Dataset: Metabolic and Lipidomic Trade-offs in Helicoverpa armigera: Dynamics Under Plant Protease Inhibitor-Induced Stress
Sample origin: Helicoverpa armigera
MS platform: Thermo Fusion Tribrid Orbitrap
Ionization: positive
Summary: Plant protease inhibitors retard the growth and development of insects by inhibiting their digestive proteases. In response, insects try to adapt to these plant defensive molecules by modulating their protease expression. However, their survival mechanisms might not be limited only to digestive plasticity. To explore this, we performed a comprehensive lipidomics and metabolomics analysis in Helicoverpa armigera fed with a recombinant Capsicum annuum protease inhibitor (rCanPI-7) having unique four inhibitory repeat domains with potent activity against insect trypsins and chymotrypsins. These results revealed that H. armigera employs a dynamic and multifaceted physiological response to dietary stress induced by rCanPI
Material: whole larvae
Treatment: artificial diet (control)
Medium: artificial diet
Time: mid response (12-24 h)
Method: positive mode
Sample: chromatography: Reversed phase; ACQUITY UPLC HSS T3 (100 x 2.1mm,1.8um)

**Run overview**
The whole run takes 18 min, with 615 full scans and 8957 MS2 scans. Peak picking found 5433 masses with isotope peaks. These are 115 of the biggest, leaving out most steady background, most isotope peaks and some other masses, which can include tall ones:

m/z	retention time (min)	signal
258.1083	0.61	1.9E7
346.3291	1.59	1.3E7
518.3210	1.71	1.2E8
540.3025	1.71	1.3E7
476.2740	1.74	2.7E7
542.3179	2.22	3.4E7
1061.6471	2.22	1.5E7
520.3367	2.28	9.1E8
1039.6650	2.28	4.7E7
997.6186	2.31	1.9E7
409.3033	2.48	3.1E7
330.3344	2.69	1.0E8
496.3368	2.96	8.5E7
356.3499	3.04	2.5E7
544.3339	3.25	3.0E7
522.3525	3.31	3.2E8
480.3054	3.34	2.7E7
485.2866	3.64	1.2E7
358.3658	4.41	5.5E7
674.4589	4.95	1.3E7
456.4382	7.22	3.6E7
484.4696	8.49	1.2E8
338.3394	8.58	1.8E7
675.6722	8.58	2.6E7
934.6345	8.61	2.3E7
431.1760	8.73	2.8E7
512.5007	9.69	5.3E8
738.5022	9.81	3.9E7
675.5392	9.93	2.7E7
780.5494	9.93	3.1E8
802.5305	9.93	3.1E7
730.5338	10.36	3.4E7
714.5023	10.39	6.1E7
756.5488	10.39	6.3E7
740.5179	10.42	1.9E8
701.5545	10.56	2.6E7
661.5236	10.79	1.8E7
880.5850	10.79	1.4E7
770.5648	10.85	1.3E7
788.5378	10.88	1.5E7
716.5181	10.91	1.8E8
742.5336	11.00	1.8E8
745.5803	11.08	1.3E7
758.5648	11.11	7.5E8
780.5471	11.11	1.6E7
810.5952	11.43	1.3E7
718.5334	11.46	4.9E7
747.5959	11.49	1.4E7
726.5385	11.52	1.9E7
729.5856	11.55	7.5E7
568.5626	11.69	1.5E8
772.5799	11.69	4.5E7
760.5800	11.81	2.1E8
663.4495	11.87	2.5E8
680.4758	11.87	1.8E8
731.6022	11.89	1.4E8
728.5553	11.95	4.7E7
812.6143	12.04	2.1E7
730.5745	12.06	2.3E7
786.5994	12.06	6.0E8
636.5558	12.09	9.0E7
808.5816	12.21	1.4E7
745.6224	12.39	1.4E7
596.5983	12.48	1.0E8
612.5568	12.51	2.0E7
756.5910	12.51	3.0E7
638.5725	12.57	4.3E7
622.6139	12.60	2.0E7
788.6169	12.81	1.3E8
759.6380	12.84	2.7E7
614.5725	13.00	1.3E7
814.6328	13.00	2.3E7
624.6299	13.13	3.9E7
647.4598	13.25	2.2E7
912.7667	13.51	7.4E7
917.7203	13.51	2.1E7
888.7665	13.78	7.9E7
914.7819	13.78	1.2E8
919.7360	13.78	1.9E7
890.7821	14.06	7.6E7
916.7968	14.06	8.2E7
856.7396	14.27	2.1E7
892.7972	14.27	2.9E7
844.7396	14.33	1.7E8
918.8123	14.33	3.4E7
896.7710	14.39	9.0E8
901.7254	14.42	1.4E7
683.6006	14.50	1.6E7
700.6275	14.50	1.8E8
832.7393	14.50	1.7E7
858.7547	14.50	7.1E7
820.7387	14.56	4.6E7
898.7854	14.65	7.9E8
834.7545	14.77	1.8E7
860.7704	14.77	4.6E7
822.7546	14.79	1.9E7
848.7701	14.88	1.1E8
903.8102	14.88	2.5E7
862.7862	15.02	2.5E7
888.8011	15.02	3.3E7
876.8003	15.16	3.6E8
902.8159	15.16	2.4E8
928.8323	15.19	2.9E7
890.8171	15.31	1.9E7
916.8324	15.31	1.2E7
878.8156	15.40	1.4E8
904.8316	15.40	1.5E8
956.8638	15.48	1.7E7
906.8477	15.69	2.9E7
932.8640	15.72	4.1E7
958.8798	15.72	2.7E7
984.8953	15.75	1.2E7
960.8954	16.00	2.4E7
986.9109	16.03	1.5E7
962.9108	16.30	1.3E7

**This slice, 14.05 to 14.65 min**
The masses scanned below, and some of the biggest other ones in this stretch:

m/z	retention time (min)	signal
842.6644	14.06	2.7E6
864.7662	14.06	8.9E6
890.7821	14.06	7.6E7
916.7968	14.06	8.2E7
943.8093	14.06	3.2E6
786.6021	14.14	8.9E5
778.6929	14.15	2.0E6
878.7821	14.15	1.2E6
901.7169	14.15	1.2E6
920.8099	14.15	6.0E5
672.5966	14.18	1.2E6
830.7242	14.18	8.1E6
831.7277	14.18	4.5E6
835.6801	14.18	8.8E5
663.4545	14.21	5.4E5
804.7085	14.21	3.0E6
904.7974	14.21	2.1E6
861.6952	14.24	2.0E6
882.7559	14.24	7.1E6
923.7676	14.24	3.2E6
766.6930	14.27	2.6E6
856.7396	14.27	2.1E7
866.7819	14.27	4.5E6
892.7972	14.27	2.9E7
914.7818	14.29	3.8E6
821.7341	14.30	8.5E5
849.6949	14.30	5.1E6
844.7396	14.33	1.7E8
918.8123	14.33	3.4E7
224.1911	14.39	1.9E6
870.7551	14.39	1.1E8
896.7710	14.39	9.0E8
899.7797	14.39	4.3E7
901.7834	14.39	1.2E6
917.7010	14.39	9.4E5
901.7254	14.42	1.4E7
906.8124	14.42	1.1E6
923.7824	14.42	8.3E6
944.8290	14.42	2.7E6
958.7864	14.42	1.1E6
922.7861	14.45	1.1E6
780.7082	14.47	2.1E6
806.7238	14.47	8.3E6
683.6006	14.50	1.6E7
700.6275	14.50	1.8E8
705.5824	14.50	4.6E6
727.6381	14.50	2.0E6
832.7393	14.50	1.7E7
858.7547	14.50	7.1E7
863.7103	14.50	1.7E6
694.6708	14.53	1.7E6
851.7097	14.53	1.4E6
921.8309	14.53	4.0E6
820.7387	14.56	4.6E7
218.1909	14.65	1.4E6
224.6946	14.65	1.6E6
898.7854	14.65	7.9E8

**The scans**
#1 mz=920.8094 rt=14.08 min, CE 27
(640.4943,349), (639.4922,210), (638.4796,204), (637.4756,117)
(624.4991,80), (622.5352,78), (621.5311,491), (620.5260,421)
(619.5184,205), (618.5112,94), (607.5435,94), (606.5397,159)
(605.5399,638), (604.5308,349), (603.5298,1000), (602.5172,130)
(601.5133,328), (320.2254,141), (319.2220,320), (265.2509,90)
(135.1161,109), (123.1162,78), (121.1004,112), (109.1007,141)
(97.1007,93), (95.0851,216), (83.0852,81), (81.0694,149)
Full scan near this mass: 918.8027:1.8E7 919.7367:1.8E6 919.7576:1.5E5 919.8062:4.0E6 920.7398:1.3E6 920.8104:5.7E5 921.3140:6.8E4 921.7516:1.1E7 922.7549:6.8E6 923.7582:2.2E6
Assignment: Tentative composition C57H108NO7+. The selected precursor is its M+2 isotope peak. The spectrum may be mixed.

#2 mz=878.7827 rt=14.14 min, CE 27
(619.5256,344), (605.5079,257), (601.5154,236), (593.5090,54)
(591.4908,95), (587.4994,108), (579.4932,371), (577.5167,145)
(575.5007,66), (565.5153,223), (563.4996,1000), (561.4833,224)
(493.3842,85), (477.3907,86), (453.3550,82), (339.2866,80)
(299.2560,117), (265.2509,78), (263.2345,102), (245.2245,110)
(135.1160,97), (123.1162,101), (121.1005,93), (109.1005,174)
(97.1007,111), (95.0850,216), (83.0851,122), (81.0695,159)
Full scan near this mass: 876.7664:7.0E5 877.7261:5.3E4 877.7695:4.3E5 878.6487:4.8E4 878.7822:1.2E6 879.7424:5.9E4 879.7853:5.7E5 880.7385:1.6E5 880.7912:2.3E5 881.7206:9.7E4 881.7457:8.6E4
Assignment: Ion C54H104NO7+, likely [M+NH4]+ of C54H100O7; structure open.

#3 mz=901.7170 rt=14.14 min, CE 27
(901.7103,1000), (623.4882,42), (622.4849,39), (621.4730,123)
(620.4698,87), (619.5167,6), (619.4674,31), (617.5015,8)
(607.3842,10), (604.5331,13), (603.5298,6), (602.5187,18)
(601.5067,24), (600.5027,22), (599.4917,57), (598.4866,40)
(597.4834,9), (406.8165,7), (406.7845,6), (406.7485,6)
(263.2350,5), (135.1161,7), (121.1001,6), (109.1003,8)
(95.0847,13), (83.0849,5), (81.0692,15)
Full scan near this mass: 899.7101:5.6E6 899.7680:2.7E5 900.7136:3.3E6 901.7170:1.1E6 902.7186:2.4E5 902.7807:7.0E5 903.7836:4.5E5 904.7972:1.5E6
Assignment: Tentative composition C57H98NaO6+. This ion alone may not settle the call.

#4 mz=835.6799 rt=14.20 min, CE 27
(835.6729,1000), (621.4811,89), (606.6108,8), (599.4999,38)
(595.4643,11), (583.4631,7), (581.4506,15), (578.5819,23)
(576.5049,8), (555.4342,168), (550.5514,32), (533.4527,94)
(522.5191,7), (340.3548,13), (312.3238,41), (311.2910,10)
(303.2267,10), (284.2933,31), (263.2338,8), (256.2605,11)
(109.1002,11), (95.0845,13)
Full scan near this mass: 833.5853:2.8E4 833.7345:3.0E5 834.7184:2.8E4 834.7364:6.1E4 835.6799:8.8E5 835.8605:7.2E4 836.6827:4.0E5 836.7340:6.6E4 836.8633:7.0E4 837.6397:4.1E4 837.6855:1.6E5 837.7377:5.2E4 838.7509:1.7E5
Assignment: Tentative composition C52H92NaO6+.

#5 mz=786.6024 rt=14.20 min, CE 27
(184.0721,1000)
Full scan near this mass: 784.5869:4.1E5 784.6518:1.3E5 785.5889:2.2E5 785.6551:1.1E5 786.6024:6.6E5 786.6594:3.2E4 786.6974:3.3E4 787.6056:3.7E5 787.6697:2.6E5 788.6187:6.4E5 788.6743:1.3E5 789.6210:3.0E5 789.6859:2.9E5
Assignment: Ion formula C44H85NO8P+; adduct and structure open.

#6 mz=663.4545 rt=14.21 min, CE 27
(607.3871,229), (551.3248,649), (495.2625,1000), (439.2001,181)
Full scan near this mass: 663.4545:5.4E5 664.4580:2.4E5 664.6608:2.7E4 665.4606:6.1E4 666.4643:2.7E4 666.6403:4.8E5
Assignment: [M+H]+ of Tris(2,4-di-tert-butylphenyl)phosphate (C42H63O4P); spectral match. CC(C)(C)c1ccc(OP(=O)(Oc2ccc(C(C)(C)C)cc2C(C)(C)C)Oc2ccc(C(C)(C)C)cc2C(C)(C)C)c(C(C)(C)C)c1

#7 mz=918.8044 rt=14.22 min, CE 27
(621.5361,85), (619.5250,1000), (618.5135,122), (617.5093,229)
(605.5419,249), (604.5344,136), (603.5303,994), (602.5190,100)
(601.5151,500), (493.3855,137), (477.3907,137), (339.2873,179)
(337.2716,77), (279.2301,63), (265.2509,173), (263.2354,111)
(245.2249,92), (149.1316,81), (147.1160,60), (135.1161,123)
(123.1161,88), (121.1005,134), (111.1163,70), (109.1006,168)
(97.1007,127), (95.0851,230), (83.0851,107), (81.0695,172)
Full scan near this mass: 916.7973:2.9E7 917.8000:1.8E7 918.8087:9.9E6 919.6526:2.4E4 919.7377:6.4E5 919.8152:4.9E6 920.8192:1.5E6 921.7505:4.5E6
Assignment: Ion C57H108NO7+, likely [M+NH4]+ of C57H104O7; structure open. Class: Glycerolipids.

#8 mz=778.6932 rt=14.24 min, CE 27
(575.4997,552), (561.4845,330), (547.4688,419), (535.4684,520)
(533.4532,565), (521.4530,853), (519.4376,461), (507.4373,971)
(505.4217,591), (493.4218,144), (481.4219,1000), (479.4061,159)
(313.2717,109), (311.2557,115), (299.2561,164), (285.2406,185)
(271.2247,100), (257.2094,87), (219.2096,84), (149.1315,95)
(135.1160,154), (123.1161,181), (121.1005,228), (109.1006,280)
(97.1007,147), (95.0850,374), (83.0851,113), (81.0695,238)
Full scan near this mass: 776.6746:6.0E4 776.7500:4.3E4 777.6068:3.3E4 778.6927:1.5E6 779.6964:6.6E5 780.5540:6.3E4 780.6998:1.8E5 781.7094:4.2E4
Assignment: triacylglycerol; TG 45:2; C48H88O6; [M+NH4]+.

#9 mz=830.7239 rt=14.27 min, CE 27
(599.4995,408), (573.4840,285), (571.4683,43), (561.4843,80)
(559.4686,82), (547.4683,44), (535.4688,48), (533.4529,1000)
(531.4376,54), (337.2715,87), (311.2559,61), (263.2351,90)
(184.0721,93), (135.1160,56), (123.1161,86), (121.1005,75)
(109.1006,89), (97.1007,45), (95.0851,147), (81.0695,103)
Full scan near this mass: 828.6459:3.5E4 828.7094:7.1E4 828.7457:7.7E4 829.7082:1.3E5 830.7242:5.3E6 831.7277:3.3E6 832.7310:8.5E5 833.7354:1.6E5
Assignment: [M+NH4]+ of TG 49:4, C52H92O6 (rule-based lipid annotation).

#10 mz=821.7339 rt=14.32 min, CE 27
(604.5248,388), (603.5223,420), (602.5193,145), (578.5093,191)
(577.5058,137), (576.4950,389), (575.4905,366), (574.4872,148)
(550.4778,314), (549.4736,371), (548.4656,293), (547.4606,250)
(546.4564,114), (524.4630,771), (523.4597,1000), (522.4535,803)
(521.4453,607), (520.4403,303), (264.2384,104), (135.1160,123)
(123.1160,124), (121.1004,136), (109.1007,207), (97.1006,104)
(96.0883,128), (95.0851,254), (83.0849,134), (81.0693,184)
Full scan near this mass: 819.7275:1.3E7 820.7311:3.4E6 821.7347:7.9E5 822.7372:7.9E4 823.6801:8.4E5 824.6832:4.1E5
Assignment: Ion formula C50H97N2O6+; adduct and structure open. This ion alone may not settle the call.

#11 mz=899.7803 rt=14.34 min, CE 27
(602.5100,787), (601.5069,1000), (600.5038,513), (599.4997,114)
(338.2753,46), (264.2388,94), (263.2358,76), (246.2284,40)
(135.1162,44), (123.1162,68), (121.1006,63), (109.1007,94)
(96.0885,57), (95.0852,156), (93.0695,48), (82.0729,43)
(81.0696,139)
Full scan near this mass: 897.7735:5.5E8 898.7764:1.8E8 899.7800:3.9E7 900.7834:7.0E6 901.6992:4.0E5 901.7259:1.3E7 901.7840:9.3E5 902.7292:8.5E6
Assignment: Ion formula C56H103N2O6+; adduct and structure open. This ion alone may not settle the call.

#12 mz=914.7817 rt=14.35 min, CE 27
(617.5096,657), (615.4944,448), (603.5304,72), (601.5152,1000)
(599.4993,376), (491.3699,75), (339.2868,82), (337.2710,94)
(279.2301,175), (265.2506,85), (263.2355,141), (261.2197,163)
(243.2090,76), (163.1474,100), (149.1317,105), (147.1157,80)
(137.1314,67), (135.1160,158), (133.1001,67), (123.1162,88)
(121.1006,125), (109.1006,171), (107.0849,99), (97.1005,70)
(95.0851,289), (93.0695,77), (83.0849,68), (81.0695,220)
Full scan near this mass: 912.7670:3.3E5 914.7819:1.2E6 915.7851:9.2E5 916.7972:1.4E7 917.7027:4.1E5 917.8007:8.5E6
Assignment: Ion formula C55H105NNaO7+; adduct and structure open. This ion alone may not settle the call.

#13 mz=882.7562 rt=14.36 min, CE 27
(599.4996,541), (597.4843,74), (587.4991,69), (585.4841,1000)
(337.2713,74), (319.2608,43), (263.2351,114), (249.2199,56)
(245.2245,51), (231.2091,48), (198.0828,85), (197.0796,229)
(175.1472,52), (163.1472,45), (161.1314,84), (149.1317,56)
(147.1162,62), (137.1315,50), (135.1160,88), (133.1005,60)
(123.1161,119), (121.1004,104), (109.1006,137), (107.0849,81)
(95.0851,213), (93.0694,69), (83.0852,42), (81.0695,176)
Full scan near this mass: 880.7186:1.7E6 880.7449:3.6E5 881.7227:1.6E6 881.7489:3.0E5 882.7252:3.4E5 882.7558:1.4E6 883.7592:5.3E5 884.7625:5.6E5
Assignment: Level 3: TG 53:6 | C56H96O6 | [M+NH4]+.

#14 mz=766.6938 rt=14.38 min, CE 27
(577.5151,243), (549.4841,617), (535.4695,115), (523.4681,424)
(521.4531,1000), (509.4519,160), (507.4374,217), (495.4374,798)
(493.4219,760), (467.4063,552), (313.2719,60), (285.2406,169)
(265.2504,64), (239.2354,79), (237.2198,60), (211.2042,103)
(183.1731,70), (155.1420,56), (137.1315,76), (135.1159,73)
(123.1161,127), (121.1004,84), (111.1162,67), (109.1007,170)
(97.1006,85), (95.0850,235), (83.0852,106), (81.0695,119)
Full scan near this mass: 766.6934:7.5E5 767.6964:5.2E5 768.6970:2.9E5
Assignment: Lipid: TG 44:1 (C47H88O6, [M+NH4]+).

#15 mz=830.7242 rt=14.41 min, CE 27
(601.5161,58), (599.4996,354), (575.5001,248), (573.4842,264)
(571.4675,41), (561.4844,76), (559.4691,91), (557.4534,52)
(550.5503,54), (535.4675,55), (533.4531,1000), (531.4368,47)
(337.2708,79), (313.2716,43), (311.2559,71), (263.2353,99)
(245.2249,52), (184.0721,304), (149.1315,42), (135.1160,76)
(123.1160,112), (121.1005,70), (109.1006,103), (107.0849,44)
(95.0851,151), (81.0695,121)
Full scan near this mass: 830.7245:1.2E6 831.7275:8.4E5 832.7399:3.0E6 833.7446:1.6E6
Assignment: Lipid: TG 49:4 (C52H92O6, [M+NH4]+). Only the total of carbons and double bonds is known.

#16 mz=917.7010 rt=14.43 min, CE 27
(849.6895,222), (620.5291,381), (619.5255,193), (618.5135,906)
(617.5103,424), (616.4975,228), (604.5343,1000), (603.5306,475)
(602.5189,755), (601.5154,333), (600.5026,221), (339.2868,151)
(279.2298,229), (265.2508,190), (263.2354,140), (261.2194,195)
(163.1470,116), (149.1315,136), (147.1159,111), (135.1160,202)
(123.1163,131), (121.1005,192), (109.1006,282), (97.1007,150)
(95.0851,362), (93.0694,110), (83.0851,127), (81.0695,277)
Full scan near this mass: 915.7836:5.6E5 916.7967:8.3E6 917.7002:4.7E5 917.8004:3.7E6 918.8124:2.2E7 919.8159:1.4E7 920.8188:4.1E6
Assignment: Tentative composition C57H98KO6+. The spectrum may be mixed.

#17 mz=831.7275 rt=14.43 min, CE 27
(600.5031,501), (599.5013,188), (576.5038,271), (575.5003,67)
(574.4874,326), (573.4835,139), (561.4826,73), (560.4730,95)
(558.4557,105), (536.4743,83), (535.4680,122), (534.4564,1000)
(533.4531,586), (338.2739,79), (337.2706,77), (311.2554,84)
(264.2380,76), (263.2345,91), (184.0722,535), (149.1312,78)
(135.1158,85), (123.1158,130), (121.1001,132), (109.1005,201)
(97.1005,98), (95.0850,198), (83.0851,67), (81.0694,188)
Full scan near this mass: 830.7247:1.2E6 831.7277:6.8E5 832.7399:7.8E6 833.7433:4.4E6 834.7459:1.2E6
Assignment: Level 3: SM 43:0;O2 | C48H99N2O6P | [M+H]+.

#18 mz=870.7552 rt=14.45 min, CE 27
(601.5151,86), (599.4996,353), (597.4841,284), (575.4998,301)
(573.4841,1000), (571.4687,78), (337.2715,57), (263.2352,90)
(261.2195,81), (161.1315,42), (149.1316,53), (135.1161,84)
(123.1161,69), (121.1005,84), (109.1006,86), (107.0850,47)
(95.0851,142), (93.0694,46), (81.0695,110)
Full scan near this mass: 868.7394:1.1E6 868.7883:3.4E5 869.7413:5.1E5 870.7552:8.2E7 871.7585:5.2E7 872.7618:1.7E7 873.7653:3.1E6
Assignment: Tentative composition C55H98NO6+.

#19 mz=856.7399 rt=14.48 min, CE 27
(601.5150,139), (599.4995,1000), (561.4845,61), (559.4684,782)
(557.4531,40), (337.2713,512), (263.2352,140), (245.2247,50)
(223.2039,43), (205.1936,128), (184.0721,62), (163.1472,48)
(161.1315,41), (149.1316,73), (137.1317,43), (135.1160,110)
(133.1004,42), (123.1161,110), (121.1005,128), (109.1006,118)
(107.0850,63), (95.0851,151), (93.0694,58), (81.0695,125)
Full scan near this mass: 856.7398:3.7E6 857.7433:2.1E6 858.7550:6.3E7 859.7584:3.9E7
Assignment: Lipid: TG 51:5 (C54H94O6, [M+NH4]+).

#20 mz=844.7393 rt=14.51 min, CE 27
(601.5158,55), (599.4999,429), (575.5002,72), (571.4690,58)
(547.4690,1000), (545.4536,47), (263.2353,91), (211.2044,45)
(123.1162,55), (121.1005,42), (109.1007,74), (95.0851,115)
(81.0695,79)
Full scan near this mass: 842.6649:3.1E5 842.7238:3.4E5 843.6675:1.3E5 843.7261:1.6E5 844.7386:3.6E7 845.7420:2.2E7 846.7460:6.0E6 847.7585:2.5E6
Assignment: triacylglycerol; TG 50:4; C53H94O6; [M+NH4]+. Only the total of carbons and double bonds is known.

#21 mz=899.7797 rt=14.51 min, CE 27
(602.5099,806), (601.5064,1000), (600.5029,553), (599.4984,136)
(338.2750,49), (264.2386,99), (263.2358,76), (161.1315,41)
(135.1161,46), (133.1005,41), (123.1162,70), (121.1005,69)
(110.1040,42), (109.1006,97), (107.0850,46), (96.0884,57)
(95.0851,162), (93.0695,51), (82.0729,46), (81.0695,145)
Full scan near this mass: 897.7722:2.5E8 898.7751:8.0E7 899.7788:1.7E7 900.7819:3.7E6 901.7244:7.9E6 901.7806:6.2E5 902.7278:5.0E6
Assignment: Ion formula C56H103N2O6+; adduct and structure open. This ion alone may not settle the call.

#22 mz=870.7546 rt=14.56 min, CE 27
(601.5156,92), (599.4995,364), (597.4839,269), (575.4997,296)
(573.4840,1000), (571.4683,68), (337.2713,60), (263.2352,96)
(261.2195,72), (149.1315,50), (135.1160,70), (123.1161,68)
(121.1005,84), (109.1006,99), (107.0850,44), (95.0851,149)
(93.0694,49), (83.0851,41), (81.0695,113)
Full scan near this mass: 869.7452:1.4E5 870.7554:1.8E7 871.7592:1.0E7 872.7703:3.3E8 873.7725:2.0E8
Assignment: Lipid: TG 52:5 (C55H96O6, [M+NH4]+). Sum composition; the individual chains are not resolved.

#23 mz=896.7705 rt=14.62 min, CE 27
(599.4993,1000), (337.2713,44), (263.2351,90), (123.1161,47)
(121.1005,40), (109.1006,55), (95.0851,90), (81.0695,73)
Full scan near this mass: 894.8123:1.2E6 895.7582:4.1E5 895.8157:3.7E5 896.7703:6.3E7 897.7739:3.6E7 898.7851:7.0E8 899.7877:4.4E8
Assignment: Appears at about the same time as scan 16, and together they fit one molecule, C57H98O6, as [M+K]+ there and [M+NH4]+ here. Lipid: TG 54:6 (C57H98O6, [M+NH4]+).

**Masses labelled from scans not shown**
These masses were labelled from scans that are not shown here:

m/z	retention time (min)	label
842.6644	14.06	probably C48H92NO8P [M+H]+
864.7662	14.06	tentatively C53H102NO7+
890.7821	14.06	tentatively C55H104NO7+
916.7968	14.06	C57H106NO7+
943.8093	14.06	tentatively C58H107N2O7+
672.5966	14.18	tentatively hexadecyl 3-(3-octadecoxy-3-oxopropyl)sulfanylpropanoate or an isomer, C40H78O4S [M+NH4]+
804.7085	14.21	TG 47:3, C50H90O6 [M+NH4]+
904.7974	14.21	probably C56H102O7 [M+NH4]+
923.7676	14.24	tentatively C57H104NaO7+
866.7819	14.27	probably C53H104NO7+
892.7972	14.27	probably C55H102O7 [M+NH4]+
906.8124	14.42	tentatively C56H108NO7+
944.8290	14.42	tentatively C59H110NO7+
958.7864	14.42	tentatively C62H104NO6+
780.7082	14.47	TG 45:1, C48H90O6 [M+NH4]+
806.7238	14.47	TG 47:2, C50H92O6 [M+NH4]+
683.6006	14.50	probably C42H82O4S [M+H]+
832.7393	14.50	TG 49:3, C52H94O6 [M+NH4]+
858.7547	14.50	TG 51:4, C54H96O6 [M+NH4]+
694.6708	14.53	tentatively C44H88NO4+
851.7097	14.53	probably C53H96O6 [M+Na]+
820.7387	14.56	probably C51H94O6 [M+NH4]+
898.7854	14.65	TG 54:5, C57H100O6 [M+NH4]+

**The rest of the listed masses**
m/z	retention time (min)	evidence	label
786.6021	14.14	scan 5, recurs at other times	C44H85NO8P+ (perhaps background, or a peak's tail)
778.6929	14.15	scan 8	TG 45:2, C48H88O6 [M+NH4]+
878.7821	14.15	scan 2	probably C54H100O7 [M+NH4]+
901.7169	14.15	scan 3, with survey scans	probably an isotope peak of 899.7102, and not the ion that its scan alone suggests
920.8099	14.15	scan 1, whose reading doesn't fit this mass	unlabelled
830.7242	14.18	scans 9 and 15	TG 49:4, C52H92O6 [M+NH4]+
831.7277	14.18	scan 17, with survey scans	probably an isotope peak of 830.7242, and not the ion that its scan alone suggests
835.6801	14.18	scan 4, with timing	probably [M+Na]+ of the molecule that gives 830.7242 (TG 49:4)
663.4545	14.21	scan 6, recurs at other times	putatively Tris(2,4-di-tert-butylphenyl)phosphate, C42H63O4P [M+H]+, usually a lab contaminant (perhaps background, or a peak's tail)
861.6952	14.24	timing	probably [M+Na]+ of the molecule that gives 856.7396 (TG 51:5)
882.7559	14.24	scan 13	TG 53:6, C56H96O6 [M+NH4]+
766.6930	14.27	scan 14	TG 44:1, C47H88O6 [M+NH4]+
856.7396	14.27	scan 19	TG 51:5, C54H94O6 [M+NH4]+
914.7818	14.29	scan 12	probably C55H105NNaO7+
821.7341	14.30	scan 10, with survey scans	probably an isotope peak of 818.7240, and not the ion that its scan alone suggests
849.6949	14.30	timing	probably [M+Na]+ of the molecule that gives 844.7396 (TG 50:4)
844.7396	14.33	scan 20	TG 50:4, C53H94O6 [M+NH4]+
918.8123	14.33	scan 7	probably C57H104O7 [M+NH4]+
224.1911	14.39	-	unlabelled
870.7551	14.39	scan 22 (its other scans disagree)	TG 52:5, C55H96O6 [M+NH4]+
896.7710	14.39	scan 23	TG 54:6, C57H98O6 [M+NH4]+
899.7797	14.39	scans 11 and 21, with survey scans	probably an isotope peak of 896.7710, and not the ion that its scan alone suggests
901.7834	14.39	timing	probably [M+H]+ of the molecule that gives 918.8123 (C57H104O7)
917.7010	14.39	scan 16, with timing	probably [M+K]+ of the molecule that gives 896.7710 (TG 54:6)
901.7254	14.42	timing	probably [M+Na]+ of the molecule that gives 896.7710 (TG 54:6)
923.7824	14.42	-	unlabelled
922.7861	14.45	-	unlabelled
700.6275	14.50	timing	probably [M+NH4]+ of the molecule that gives 683.6006 (C42H82O4S)
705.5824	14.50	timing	probably [M+Na]+ of the molecule that gives 683.6006 (C42H82O4S)
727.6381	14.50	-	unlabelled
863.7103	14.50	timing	probably [M+Na]+ of the molecule that gives 858.7547 (TG 51:4)
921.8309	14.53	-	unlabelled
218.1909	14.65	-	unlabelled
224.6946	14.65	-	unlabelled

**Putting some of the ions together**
- At 14.18 min, 2 masses probably come from one molecule, TG 49:4 (C52H92O6): 830.7242 [M+NH4]+ and 835.6801 [M+Na]+.
- At 14.27 min, 2 masses probably come from one molecule, TG 51:5 (C54H94O6): 856.7396 [M+NH4]+ and 861.6952 [M+Na]+.
- At 14.33 min, 2 masses probably come from one molecule, TG 50:4 (C53H94O6): 844.7396 [M+NH4]+ and 849.6949 [M+Na]+.
- At 14.33 min, 2 masses probably come from one molecule, C57H104O7: 918.8123 [M+NH4]+ and 901.7834 [M+H]+.
- At 14.39 min, 3 masses probably come from one molecule, TG 54:6 (C57H98O6): 896.7710 [M+NH4]+, 901.7254 [M+Na]+ and 917.7010 [M+K]+.
- At 14.50 min, 2 masses probably come from one molecule, TG 51:4 (C54H96O6): 858.7547 [M+NH4]+ and 863.7103 [M+Na]+.
- At 14.50 min, 3 masses probably come from one molecule, C42H82O4S: 683.6006 [M+H]+, 705.5824 [M+Na]+ and 700.6275 [M+NH4]+.